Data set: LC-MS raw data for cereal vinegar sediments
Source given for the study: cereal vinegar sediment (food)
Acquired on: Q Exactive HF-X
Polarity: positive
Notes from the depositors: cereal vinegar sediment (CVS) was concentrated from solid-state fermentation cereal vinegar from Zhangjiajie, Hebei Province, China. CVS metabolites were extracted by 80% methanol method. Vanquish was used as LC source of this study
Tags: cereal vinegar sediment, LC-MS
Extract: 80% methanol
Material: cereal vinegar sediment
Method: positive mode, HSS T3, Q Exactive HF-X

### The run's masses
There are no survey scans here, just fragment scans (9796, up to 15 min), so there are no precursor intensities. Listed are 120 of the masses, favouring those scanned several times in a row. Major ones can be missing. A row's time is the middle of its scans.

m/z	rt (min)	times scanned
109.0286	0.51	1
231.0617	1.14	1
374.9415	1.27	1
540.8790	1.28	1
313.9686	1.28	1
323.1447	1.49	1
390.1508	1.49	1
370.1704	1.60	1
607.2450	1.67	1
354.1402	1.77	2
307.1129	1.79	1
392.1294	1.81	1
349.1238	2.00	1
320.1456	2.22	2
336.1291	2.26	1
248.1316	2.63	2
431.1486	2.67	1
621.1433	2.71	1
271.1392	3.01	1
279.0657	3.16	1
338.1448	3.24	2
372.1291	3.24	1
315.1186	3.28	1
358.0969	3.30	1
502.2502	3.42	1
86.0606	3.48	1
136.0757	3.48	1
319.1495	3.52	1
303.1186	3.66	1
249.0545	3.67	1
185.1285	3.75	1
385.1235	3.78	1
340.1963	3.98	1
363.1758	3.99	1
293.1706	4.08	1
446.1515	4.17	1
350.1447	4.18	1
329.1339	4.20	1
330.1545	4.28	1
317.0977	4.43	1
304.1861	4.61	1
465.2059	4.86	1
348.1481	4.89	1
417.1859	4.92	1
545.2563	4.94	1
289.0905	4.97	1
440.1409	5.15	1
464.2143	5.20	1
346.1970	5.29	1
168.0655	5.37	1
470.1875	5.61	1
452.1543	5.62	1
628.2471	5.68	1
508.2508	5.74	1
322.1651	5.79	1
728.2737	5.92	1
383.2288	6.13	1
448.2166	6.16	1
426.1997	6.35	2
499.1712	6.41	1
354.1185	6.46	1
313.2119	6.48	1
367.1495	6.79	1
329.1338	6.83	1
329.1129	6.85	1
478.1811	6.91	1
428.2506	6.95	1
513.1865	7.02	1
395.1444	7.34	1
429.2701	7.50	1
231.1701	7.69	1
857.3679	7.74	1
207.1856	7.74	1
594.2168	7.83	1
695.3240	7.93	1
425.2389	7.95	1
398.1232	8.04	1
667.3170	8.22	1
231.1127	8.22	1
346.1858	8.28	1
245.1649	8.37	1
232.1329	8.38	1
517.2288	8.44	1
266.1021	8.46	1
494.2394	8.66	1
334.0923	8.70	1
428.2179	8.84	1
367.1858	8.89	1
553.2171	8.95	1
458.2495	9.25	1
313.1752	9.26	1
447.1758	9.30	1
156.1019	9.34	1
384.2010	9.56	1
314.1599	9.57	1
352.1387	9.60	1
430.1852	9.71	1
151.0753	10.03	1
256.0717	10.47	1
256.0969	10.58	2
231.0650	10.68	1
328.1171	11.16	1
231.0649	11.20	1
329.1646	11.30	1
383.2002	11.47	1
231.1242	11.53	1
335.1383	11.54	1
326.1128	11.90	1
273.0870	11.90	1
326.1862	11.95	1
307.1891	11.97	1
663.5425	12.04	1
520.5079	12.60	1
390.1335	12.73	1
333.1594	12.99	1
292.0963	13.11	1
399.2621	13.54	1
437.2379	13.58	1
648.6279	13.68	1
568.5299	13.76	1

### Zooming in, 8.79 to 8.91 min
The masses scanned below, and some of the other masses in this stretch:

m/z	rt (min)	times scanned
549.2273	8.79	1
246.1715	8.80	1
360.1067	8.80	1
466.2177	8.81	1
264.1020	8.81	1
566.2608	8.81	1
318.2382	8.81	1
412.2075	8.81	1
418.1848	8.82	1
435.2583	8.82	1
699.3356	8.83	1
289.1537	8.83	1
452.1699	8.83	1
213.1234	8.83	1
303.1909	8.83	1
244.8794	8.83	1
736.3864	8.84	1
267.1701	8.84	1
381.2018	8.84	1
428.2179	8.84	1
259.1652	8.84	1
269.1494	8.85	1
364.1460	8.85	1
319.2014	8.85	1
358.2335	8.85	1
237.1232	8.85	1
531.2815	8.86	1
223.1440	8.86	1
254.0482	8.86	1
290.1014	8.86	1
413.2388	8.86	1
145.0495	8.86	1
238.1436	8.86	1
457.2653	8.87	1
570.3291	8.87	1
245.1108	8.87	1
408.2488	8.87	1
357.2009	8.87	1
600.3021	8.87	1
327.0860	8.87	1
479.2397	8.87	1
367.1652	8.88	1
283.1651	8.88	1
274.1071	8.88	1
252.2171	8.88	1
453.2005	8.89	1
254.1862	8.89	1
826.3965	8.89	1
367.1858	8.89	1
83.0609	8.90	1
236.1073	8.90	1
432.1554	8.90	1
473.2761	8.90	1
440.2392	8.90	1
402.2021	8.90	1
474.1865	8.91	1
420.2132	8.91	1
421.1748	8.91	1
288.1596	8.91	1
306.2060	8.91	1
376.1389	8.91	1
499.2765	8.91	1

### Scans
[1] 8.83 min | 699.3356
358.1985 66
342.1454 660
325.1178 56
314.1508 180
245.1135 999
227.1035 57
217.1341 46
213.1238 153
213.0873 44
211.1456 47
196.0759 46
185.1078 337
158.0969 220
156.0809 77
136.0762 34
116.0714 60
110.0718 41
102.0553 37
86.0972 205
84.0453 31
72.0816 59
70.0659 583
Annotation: Fragments with one fitting formula: 158.0969 C11H12N+, 156.0809 C11H10N+, 116.0714 C5H10NO2+, 86.0972 C5H12N+, 72.0816 C4H10N+, 70.0659 C4H8N+. Commonly read as 86.0972 (leucine or isoleucine immonium), 70.0659 (proline immonium), though other structures fit.

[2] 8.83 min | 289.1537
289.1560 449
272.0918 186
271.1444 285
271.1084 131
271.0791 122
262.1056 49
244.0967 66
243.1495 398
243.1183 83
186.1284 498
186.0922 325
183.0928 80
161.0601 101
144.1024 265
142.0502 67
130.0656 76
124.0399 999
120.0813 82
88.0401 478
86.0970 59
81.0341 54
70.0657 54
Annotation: Ion formula probably C16H21N2O3+.
Fragment ions:
  70.0657 = C4H8N+
  81.0341 = C5H5O+
  86.0970 = C5H12N+
  88.0401 = C3H6NO2+
  120.0813 = C8H10N+
  124.0399 = C6H6NO2+
  130.0656 = C9H8N+
  142.0502 = C6H8NO3+
  144.1024 = C7H14NO2+
  161.0601 = C10H9O2+
  183.0928 = C12H11N2+
  186.0922 = C12H12NO+
  186.1284 = C13H16N+
  243.1495 = C15H19N2O+
  271.1444 = C16H19N2O2+
  289.1560 = C16H21N2O3+ precursor

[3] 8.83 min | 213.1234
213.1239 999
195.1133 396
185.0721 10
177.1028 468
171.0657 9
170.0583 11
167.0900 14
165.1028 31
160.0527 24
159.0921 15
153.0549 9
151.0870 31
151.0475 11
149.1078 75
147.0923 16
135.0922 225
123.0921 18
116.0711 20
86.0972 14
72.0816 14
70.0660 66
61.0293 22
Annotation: Ion formula C10H17N2O3+; adduct and structure open. Likely class: Diazines.
Fragment ions:
  61.0293 = C2H5O2+
  70.0660 = C4H8N+
  116.0711 = C5H10NO2+
  135.0922 = C8H11N2+
  149.1078 = C9H13N2+
  151.0870 = C8H11N2O+
  165.1028 = C9H13N2O+
  177.1028 = C10H13N2O+
  195.1133 = C10H15N2O2+
  213.1239 = C10H17N2O3+ precursor

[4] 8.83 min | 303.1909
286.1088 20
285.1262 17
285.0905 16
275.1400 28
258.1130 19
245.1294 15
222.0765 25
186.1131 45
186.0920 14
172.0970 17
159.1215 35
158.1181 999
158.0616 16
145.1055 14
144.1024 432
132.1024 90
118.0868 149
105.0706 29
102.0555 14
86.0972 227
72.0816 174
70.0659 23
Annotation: Ion C14H27N2O5+, likely [M+H]+ of C14H26N2O5; structure open.
Fragment ions:
  72.0816 = C4H10N+
  86.0972 = C5H12N+
  118.0868 = C5H12NO2+
  132.1024 = C6H14NO2+
  144.1024 = C7H14NO2+
  158.1181 = C8H16NO2+
  186.1131 = C9H16NO3+

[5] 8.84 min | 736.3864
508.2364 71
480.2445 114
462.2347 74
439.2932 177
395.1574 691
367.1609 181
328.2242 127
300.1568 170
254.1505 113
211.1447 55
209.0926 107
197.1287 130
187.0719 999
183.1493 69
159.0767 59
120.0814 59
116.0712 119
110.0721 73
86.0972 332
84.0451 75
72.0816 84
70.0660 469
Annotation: Ion C34H54N7O11+, likely [M+H]+ of C34H53N7O11; structure open.
Fragment ions:
  70.0660 = C4H8N+
  72.0816 = C4H10N+
  84.0451 = C4H6NO+
  86.0972 = C5H12N+
  110.0721 = C5H8N3+
  116.0712 = C5H10NO2+
  120.0814 = C8H10N+
  159.0767 = C6H11N2O3+
  183.1493 = C10H19N2O+
  187.0719 = C7H11N2O4+
  197.1287 = C10H17N2O2+
  209.0926 = C10H13N2O3+
  211.1447 = C11H19N2O2+
  254.1505 = C12H20N3O3+
  300.1568 = C13H22N3O5+
  328.2242 = C16H30N3O4+
  367.1609 = C15H27O10+
  462.2347 = C21H36NO10+

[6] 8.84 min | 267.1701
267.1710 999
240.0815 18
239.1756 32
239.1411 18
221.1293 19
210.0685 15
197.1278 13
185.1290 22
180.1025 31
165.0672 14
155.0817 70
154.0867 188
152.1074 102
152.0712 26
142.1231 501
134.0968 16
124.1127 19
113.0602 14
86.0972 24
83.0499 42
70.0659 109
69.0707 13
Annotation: Ion formula C14H23N2O3+; adduct and structure open. Likely class: Carboxylic acids and derivatives.
Fragment ions:
  70.0659 = C4H8N+
  83.0499 = C5H7O+
  86.0972 = C5H12N+
  142.1231 = C8H16NO+
  152.0712 = C8H10NO2+
  152.1074 = C9H14NO+
  154.0867 = C8H12NO2+
  155.0817 = C7H11N2O2+
  180.1025 = C10H14NO2+
  185.1290 = C9H17N2O2+
  239.1756 = C13H23N2O2+
  267.1710 = C14H23N2O3+ precursor

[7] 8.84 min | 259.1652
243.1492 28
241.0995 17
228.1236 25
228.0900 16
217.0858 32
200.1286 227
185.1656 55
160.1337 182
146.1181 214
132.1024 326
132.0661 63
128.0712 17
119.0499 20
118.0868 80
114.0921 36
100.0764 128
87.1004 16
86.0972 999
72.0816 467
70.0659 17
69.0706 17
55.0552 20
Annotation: Ion C12H23N2O4+, likely [M+H]+ of C12H22N2O4; structure open. Likely class: Carboxylic acids and derivatives.
Fragment ions:
  72.0816 = C4H10N+
  86.0972 = C5H12N+
  100.0764 = C5H10NO+
  118.0868 = C5H12NO2+
  132.0661 = C5H10NO3+
  132.1024 = C6H14NO2+
  146.1181 = C7H16NO2+
  160.1337 = C8H18NO2+
  185.1656 = C10H21N2O+
  200.1286 = C10H18NO3+

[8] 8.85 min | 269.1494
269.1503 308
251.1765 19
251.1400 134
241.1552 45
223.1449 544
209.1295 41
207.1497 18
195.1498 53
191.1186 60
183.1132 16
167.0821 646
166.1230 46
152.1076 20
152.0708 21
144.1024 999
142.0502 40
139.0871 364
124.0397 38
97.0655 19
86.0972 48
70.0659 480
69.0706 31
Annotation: Ion C13H21N2O4+, likely [M+H]+ of C13H20N2O4; structure open. Likely class: Carboxylic acids and derivatives.
Fragment ions:
  70.0659 = C4H8N+
  86.0972 = C5H12N+
  139.0871 = C7H11N2O+
  144.1024 = C7H14NO2+
  166.1230 = C10H16NO+
  167.0821 = C8H11N2O2+
  191.1186 = C11H15N2O+
  195.1498 = C11H19N2O+
  209.1295 = C11H17N2O2+
  223.1449 = C12H19N2O2+
  241.1552 = C12H21N2O3+
  251.1400 = C13H19N2O3+
  269.1503 = C13H21N2O4+ precursor

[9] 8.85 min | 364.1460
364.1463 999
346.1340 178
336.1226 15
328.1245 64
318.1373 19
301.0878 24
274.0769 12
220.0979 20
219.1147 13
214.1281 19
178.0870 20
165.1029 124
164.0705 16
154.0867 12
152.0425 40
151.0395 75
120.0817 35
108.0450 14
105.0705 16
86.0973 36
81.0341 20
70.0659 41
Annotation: Fragments with one fitting formula: 165.1029 C9H13N2O+, 154.0867 C8H12NO2+, 120.0817 C8H10N+, 108.0450 C6H6NO+, 105.0705 C8H9+, 86.0973 C5H12N+, 81.0341 C5H5O+, 70.0659 C4H8N+. Commonly read as 120.0817 (phenylalanine immonium), 86.0973 (leucine or isoleucine immonium), 70.0659 (proline immonium), though other structures fit.

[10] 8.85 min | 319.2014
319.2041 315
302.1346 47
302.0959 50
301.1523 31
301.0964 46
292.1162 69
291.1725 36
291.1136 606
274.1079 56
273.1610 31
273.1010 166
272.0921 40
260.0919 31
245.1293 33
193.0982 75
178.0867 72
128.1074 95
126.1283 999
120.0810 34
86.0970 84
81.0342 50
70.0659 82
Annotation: Ion C18H27N2O3+, likely [M+H]+ of C18H26N2O3; structure open.
Fragment ions:
  70.0659 = C4H8N+
  81.0342 = C5H5O+
  86.0970 = C5H12N+
  126.1283 = C8H16N+
  128.1074 = C7H14NO+
  178.0867 = C10H12NO2+
  193.0982 = C10H13N2O2+
  319.2041 = C18H27N2O3+ precursor

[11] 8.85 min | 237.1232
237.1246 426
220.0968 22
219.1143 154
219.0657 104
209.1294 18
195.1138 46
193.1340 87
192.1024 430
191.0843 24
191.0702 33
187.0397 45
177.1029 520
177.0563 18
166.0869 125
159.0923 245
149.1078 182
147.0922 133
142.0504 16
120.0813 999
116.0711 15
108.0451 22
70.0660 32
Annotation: Ion formula C12H17N2O3+; adduct and structure open.
Fragment ions:
  120.0813 = C8H10N+
  147.0922 = C9H11N2+
  149.1078 = C9H13N2+
  159.0923 = C10H11N2+
  166.0869 = C9H12NO2+
  177.1029 = C10H13N2O+
  192.1024 = C11H14NO2+
  193.1340 = C11H17N2O+
  195.1138 = C10H15N2O2+
  219.1143 = C12H15N2O2+
  237.1246 = C12H17N2O3+ precursor

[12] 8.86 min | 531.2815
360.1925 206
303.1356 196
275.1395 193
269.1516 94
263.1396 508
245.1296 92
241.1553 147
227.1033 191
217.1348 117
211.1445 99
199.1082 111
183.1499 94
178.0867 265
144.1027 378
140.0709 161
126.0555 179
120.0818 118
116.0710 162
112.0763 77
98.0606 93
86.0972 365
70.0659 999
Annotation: Ion C27H39N4O7+, likely [M+H]+ of C27H38N4O7; structure open.
Fragment ions:
  70.0659 = C4H8N+
  86.0972 = C5H12N+
  98.0606 = C5H8NO+
  112.0763 = C6H10NO+
  116.0710 = C5H10NO2+
  120.0818 = C8H10N+
  126.0555 = C6H8NO2+
  140.0709 = C7H10NO2+
  144.1027 = C7H14NO2+
  178.0867 = C10H12NO2+
  183.1499 = C10H19N2O+
  199.1082 = C9H15N2O3+
  211.1445 = C11H19N2O2+
  217.1348 = C13H17N2O+
  227.1033 = C10H15N2O4+
  241.1553 = C12H21N2O3+
  245.1296 = C14H17N2O2+
  263.1396 = C14H19N2O3+
  269.1516 = C13H21N2O4+
  275.1395 = C15H19N2O3+
  303.1356 = C16H19N2O4+
  360.1925 = C19H26N3O4+

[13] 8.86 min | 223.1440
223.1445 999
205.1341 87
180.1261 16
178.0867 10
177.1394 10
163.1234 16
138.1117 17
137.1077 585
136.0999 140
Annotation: Ion formula C12H19N2O2+; adduct and structure open.
Fragment ions:
  136.0999 = C8H12N2+•
  137.1077 = C8H13N2+
  205.1341 = C12H17N2O+
  223.1445 = C12H19N2O2+ precursor

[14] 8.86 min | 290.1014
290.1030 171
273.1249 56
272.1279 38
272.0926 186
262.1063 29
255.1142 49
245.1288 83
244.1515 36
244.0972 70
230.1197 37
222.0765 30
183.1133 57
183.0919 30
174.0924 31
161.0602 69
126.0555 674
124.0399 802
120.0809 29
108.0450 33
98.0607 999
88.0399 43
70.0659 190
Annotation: Ion formula probably C15H16NO5+.
Fragment ions:
  70.0659 = C4H8N+
  88.0399 = C3H6NO2+
  98.0607 = C5H8NO+
  124.0399 = C6H6NO2+
  126.0555 = C6H8NO2+
  161.0602 = C10H9O2+
  244.0972 = C14H14NO3+
  272.0926 = C15H14NO4+
  290.1030 = C15H16NO5+ precursor

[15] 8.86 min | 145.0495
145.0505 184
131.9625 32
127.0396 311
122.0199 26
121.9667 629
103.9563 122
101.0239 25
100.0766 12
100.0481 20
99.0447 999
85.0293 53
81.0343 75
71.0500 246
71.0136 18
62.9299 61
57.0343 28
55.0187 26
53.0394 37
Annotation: Ion formula C6H9O4+; adduct and structure open.
Fragment ions:
  71.0500 = C4H7O+
  81.0343 = C5H5O+
  85.0293 = C4H5O2+
  99.0447 = C5H7O2+
  127.0396 = C6H7O3+
  145.0505 = C6H9O4+ precursor

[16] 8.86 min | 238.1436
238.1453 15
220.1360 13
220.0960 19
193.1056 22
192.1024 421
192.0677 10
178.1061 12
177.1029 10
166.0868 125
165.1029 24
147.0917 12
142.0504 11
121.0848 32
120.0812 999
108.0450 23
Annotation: Ion C13H20NO3+, likely [M+H]+ of C13H19NO3; structure open. Likely class: Carboxylic acids and derivatives.
Fragment ions:
  120.0812 = C8H10N+
  166.0868 = C9H12NO2+
  192.1024 = C11H14NO2+
  238.1453 = C13H20NO3+ precursor

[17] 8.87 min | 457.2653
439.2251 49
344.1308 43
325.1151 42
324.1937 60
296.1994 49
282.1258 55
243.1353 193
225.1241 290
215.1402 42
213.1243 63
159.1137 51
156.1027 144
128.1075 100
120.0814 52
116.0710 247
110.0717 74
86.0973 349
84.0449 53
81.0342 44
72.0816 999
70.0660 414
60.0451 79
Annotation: Ion C21H37N4O7+, likely [M+H]+ of C21H36N4O7; structure open. Likely class: Carboxylic acids and derivatives.
Fragment ions:
  60.0451 = C2H6NO+
  70.0660 = C4H8N+
  72.0816 = C4H10N+
  81.0342 = C5H5O+
  84.0449 = C4H6NO+
  86.0973 = C5H12N+
  110.0717 = C5H8N3+
  116.0710 = C5H10NO2+
  120.0814 = C8H10N+
  128.1075 = C7H14NO+
  156.1027 = C8H14NO2+
  159.1137 = C7H15N2O2+
  213.1243 = C10H17N2O3+
  215.1402 = C10H19N2O3+
  225.1241 = C11H17N2O3+
  243.1353 = C11H19N2O4+
  324.1937 = C16H26N3O4+

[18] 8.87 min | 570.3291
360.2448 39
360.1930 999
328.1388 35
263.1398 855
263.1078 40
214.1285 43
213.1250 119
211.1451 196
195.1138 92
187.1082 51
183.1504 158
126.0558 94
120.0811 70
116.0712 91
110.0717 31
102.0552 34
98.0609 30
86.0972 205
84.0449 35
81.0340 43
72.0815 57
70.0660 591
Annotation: Ion C30H44N5O6+, likely [M+H]+ of C30H43N5O6; structure open. Likely class: Polypeptides.
Fragment ions:
  70.0660 = C4H8N+
  72.0815 = C4H10N+
  81.0340 = C5H5O+
  86.0972 = C5H12N+
  116.0712 = C5H10NO2+
  120.0811 = C8H10N+
  126.0558 = C6H8NO2+
  183.1504 = C10H19N2O+
  187.1082 = C8H15N2O3+
  195.1138 = C10H15N2O2+
  211.1451 = C11H19N2O2+
  213.1250 = C10H17N2O3+
  263.1078 = C18H15O2+
  263.1398 = C14H19N2O3+
  360.1930 = C19H26N3O4+

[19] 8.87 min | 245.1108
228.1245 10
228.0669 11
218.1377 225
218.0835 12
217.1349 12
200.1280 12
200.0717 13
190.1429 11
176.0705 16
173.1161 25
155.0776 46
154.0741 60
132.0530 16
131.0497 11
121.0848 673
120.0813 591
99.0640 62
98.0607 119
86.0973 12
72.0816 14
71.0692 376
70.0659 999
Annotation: Fragments with one fitting formula: 120.0813 C8H10N+, 70.0659 C4H8N+. Commonly read as 120.0813 (phenylalanine immonium), 70.0659 (proline immonium), though other structures fit.

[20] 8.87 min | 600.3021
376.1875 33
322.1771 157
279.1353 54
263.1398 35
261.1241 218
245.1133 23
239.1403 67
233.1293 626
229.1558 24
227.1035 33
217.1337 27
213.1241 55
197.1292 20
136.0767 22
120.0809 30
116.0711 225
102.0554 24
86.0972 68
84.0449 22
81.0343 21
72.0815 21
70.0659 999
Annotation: Ion C30H42N5O8+, likely [M+H]+ of C30H41N5O8; structure open. Likely class: Polypeptides.
Fragment ions:
  70.0659 = C4H8N+
  86.0972 = C5H12N+
  116.0711 = C5H10NO2+
  213.1241 = C10H17N2O3+
  233.1293 = C13H17N2O2+
  239.1403 = C12H19N2O3+
  261.1241 = C14H17N2O3+
  279.1353 = C14H19N2O4+
  322.1771 = C16H24N3O4+

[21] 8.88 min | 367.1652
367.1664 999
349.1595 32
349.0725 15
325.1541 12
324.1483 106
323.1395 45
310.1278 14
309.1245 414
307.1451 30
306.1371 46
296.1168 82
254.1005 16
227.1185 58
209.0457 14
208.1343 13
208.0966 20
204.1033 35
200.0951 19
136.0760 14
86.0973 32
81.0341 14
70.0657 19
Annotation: Ion C21H23N2O4+, likely [M+H]+ of C21H22N2O4; structure open.
Fragment ions:
  70.0657 = C4H8N+
  86.0973 = C5H12N+
  204.1033 = C12H14NO2+
  227.1185 = C14H15N2O+
  296.1168 = C17H16N2O3+•
  306.1371 = C19H18N2O2+•
  307.1451 = C19H19N2O2+
  309.1245 = C18H17N2O3+
  323.1395 = C19H19N2O3+
  324.1483 = C19H20N2O3+•
  367.1664 = C21H23N2O4+ precursor

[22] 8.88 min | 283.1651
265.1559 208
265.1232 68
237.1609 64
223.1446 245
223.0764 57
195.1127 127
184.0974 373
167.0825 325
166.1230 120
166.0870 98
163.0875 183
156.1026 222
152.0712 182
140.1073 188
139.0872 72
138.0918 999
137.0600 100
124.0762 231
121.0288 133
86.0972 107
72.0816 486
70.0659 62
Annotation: Ion formula C14H23N2O4+; adduct and structure open. Likely class: Carboxylic acids and derivatives.
Fragment ions:
  70.0659 = C4H8N+
  72.0816 = C4H10N+
  86.0972 = C5H12N+
  121.0288 = C7H5O2+
  124.0762 = C7H10NO+
  137.0600 = C8H9O2+
  138.0918 = C8H12NO+
  139.0872 = C7H11N2O+
  140.1073 = C8H14NO+
  152.0712 = C8H10NO2+
  156.1026 = C8H14NO2+
  163.0875 = C9H11N2O+
  166.0870 = C9H12NO2+
  166.1230 = C10H16NO+
  167.0825 = C8H11N2O2+
  184.0974 = C9H14NO3+
  195.1127 = C10H15N2O2+
  223.1446 = C12H19N2O2+
  237.1609 = C13H21N2O2+
  265.1559 = C14H21N2O3+

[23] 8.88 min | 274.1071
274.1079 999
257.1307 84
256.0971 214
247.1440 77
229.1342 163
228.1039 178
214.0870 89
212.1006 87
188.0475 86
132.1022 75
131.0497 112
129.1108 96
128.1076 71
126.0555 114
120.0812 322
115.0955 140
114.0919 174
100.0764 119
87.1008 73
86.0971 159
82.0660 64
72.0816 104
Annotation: Ion formula C15H16NO4+; adduct and structure open.
Fragment ions:
  72.0816 = C4H10N+
  82.0660 = C5H8N+
  100.0764 = C5H10NO+
  120.0812 = C8H10N+
  126.0555 = C6H8NO2+
  131.0497 = C9H7O+
  188.0475 = C11H8O3+•
  214.0870 = C13H12NO2+
  256.0971 = C15H14NO3+
  274.1079 = C15H16NO4+ precursor

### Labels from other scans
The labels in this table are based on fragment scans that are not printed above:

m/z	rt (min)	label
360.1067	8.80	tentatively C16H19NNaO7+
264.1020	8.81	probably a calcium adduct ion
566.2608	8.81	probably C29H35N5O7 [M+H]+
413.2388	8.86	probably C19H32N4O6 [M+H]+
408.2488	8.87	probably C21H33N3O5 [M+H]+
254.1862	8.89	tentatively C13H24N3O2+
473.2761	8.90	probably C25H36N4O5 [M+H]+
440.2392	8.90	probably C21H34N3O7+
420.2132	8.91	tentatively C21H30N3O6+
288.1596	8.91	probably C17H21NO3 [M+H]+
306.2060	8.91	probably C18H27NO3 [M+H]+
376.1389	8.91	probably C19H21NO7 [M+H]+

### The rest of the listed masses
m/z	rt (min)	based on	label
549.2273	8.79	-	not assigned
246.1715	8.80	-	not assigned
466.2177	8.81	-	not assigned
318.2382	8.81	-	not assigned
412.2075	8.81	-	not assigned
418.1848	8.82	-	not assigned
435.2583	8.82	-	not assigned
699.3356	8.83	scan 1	not assigned
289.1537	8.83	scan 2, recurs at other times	tentatively C16H21N2O3+ (perhaps background, or a peak's tail)
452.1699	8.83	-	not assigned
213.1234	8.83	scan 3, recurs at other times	C10H17N2O3+ (perhaps background, or a peak's tail)
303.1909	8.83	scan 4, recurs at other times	probably C14H26N2O5 [M+H]+ (perhaps background, or a peak's tail)
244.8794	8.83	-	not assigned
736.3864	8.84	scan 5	probably C34H53N7O11 [M+H]+
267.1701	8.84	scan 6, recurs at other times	C14H23N2O3+ (perhaps background, or a peak's tail)
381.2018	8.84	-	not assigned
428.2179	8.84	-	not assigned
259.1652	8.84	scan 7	probably C12H22N2O4 [M+H]+
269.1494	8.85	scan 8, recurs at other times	probably C13H20N2O4 [M+H]+ (perhaps background, or a peak's tail)
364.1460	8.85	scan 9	not assigned
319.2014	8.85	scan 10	probably C18H26N2O3 [M+H]+
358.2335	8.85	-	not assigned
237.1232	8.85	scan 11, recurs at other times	C12H17N2O3+ (perhaps background, or a peak's tail)
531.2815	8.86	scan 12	probably C27H38N4O7 [M+H]+
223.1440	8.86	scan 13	C12H19N2O2+
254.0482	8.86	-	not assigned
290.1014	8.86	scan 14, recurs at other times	tentatively C15H16NO5+ (perhaps background, or a peak's tail)
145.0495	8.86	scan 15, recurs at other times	C6H9O4+ (perhaps background, or a peak's tail)
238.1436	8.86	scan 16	probably C13H19NO3 [M+H]+
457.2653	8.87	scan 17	probably C21H36N4O7 [M+H]+
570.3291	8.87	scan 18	probably C30H43N5O6 [M+H]+
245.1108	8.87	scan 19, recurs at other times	not assigned (perhaps background, or a peak's tail)
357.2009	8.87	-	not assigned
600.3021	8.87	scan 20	probably C30H41N5O8 [M+H]+
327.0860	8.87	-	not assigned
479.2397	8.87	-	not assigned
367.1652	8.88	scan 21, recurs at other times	probably C21H22N2O4 [M+H]+ (perhaps background, or a peak's tail)
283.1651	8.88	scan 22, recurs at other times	C14H23N2O4+ (perhaps background, or a peak's tail)
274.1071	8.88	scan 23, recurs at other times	C15H16NO4+ (perhaps background, or a peak's tail)
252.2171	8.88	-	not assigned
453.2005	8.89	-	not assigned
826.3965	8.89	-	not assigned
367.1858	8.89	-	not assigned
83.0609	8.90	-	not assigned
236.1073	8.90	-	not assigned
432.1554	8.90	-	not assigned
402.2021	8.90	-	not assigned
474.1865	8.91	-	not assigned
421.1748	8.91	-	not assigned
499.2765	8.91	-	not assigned